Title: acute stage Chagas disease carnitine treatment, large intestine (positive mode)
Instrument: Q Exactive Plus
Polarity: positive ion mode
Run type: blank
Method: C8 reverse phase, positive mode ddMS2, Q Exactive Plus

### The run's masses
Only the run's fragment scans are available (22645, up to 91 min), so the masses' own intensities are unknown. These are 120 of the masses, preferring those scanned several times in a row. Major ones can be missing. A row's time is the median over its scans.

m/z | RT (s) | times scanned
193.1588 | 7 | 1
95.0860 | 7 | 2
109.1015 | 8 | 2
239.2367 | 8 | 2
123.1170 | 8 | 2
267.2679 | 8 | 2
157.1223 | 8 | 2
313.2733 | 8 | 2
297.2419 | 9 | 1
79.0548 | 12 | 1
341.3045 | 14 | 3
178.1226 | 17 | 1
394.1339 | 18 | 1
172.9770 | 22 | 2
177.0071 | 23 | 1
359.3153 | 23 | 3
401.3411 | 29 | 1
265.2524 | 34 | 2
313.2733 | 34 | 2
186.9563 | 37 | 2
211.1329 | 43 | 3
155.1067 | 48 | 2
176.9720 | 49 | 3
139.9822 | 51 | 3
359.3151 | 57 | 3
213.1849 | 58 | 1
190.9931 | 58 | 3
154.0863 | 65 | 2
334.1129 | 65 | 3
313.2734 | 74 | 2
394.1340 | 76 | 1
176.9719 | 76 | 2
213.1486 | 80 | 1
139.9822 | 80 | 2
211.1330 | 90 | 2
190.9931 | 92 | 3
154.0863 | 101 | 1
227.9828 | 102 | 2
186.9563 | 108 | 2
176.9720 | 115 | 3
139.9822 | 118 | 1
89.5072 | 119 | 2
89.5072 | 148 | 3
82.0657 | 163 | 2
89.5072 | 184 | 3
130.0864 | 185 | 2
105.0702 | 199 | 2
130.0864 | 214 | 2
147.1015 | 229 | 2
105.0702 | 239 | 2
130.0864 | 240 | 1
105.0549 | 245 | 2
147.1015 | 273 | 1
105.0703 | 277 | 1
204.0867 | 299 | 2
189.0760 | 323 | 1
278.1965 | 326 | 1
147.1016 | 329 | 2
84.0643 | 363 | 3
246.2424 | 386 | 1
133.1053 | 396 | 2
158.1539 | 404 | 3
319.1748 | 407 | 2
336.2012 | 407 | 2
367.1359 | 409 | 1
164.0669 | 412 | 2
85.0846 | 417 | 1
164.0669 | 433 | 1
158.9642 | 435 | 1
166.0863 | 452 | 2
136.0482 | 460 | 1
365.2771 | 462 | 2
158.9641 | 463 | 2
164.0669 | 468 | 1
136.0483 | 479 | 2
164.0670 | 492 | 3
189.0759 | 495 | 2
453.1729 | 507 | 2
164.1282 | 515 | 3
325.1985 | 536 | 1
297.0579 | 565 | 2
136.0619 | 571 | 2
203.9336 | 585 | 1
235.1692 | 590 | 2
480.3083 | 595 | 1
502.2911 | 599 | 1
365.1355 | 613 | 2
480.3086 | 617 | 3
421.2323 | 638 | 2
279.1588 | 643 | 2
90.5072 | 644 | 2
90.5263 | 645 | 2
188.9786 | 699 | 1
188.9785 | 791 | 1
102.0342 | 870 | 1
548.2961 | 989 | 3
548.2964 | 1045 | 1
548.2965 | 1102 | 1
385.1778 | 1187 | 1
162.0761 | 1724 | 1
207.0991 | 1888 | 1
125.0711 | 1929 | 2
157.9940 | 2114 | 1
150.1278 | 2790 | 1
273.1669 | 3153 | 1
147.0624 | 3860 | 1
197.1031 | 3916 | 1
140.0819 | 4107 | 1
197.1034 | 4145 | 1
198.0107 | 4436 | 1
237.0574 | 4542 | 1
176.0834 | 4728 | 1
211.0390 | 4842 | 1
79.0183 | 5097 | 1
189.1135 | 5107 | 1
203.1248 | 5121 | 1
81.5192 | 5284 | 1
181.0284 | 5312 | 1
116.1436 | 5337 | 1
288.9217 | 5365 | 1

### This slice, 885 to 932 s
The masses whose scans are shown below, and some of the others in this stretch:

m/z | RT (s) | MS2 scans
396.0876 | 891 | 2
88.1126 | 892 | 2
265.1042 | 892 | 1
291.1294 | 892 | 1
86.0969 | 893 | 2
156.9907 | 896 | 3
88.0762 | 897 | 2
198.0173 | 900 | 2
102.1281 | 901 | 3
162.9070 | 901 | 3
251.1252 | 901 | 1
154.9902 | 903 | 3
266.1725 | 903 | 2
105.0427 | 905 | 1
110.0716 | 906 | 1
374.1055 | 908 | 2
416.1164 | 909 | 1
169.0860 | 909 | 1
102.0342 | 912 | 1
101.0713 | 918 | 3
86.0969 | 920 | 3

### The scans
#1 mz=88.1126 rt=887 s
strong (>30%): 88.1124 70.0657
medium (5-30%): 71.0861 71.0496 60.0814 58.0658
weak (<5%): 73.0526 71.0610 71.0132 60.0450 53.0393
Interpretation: Ion C5H14N+, likely [M+H]+ of C5H13N; structure open.

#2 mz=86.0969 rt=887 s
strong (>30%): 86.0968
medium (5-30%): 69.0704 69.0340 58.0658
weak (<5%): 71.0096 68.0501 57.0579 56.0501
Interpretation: Mass differences fit NH3 to 69.0704, C2H4 to 58.0658. No confident formula. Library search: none.

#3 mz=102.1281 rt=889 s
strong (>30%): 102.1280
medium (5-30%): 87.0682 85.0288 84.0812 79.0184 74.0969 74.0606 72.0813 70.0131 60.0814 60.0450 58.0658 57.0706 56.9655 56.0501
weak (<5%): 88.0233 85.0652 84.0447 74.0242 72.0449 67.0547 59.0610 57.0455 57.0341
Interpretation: Ion formula probably C6H16N+.

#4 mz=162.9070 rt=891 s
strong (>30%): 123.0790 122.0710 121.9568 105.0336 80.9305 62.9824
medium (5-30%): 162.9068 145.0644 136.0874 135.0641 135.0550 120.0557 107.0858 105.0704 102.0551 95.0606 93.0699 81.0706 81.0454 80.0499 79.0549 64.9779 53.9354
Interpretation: No confident formula. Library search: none.

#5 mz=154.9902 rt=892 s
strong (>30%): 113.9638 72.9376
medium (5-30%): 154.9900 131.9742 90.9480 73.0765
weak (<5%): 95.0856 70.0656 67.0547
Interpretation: Likely inorganic or metal-containing ion. Estimated probability 0.80.

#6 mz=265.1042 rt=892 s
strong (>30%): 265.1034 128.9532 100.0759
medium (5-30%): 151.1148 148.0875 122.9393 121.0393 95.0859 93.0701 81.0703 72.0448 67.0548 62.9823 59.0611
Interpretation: By mass alone: 121.0393 C6H5N2O+, 100.0759 C5H10NO+, 95.0859 C7H11+, 93.0701 C7H9+, 81.0703 C6H9+, 72.0448 C3H6NO+. No confident formula. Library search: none.

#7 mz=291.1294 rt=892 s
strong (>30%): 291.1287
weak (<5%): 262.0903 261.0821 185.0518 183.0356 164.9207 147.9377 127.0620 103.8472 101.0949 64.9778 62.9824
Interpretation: Ion formula probably C20H20P+. This spectrum alone may not be enough to confirm it.

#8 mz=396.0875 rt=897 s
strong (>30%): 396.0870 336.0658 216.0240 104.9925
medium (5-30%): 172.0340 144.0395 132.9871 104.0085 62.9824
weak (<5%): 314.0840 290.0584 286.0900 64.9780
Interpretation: Mass differences fit C2H4O2 to 336.0658, C6H12O6 to 216.0240. No confident formula. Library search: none.

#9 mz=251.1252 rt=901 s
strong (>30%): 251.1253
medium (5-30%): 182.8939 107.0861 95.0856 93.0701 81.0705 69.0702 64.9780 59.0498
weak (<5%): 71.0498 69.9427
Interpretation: Ion formula probably C12H20NaO4+. This spectrum alone may not be enough to confirm it. Estimated probability 0.62.
Fragment ions: 251.1253 = precursor; 107.0861 = C8H11+; 95.0856 = C7H11+; 93.0701 = C7H9+; 81.0705 = C6H9+; 71.0498 = C4H7O+; 69.0702 = C5H9+; 59.0498 = C3H7O+

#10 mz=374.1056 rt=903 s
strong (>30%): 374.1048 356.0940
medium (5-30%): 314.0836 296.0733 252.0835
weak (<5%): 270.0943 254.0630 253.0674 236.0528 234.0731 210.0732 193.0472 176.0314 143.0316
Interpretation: Ion C13H21NNaO10+, likely [M+Na]+ of C13H21NO10; structure open.

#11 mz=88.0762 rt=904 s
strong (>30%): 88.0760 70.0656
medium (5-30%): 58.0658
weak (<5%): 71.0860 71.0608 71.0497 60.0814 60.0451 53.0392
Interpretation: Ion C4H10NO+, likely [M+H]+ of C4H9NO; structure open. Estimated probability 0.82.
Ranked candidates for C4H9NO [M+H]+: 2-methylazetidin-2-ol, CC1(O)CCN1: 7%; 3-aminobut-3-en-2-ol, C=C(N)C(C)O: 5%; 1-imino-2-methylpropan-2-ol, CC(C)(O)C=N: 3%; not listed: 85%
Fragment ions: 88.0760 = precursor; 71.0497 = C4H7O+ (NH3 lost); 70.0656 = C4H8N+ (H2O lost); 60.0814 = C3H10N+ (CO lost); 60.0451 = C2H6NO+ (C2H4 lost); 58.0658 = C3H8N+ (CH2O lost); 53.0392 = C4H5+ (H2O + NH3 lost)

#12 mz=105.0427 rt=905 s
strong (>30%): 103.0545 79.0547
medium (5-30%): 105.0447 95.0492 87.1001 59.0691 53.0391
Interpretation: No confident formula. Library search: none.

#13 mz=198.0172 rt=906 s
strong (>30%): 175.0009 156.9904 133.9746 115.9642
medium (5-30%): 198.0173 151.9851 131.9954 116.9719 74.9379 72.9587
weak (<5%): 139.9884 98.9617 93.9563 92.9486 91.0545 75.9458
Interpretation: Likely inorganic or metal-containing ion. Estimated probability 0.80.

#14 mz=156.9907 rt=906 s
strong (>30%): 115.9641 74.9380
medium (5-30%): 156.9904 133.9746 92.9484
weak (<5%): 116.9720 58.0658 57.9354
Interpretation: Likely inorganic or metal-containing ion. Estimated probability 0.80.

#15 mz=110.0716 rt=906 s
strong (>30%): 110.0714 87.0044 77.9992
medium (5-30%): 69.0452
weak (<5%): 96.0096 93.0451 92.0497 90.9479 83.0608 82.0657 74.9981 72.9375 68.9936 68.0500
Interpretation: Ion C5H8N3+, likely [M+H]+ of C5H7N3; structure open.

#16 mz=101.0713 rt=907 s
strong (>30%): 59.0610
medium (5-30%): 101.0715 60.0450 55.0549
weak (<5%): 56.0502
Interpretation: Ion C4H9N2O+, likely [M+H]+ of C4H8N2O; structure open. Estimated probability 0.82.
Ranked candidates for C4H8N2O [M+H]+: N-(1-aminoethylidene)acetamide, CC(=O)N=C(C)N: 10%; N-(methyliminomethyl)acetamide, CN=CNC(C)=O: 5%; not listed: 85%
Fragment ions: 101.0715 = precursor; 60.0450 = C2H6NO+ (C2H3N lost); 59.0610 = C2H7N2+ (C2H2O lost)

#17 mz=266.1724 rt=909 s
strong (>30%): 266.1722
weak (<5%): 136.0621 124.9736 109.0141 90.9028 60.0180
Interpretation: Ion formula C13H25NNaO3+; adduct and structure open. Another ion of the same compound would help confirm this.

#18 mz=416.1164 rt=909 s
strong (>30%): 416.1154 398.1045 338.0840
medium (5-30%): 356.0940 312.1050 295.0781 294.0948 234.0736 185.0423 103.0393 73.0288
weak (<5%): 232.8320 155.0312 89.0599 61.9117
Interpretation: Ion C15H23NNaO11+, likely [M+Na]+ of C15H23NO11; structure open.

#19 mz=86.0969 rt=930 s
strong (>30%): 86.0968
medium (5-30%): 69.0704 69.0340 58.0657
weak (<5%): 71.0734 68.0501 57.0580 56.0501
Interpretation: Mass differences fit NH3 to 69.0704, C2H4 to 58.0657. No confident formula. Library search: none.

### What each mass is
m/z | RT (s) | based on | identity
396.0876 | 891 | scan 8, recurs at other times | unknown (perhaps background, or a peak's tail)
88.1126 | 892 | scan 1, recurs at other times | probably C5H13N [M+H]+ (perhaps background, or a peak's tail)
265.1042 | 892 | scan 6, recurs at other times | unknown (perhaps background, or a peak's tail)
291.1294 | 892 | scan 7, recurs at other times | tentatively C20H20P+ (perhaps background, or a peak's tail)
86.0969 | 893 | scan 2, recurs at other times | unknown (perhaps background, or a peak's tail)
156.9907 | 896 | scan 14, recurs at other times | probably an inorganic or metal-containing ion (perhaps background, or a peak's tail)
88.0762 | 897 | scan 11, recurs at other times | probably C4H9NO [M+H]+ (perhaps background, or a peak's tail)
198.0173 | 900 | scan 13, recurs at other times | probably an inorganic or metal-containing ion (perhaps background, or a peak's tail)
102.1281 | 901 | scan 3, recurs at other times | tentatively C6H16N+ (perhaps background, or a peak's tail)
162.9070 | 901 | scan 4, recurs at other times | unknown (perhaps background, or a peak's tail)
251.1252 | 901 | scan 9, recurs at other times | tentatively C12H20NaO4+ (perhaps background, or a peak's tail)
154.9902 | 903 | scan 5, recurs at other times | probably an inorganic or metal-containing ion (perhaps background, or a peak's tail)
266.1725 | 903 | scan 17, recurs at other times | probably C13H25NNaO3+ (perhaps background, or a peak's tail)
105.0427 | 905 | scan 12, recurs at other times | unknown (perhaps background, or a peak's tail)
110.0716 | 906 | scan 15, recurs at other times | probably C5H7N3 [M+H]+ (perhaps background, or a peak's tail)
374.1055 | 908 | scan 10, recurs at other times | probably C13H21NO10 [M+Na]+ (perhaps background, or a peak's tail)
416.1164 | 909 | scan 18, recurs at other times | probably C15H23NO11 [M+Na]+ (perhaps background, or a peak's tail)
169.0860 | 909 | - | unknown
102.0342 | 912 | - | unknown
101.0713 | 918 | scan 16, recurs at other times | probably C4H8N2O [M+H]+ (perhaps background, or a peak's tail)
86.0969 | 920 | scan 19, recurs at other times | unknown (perhaps background, or a peak's tail)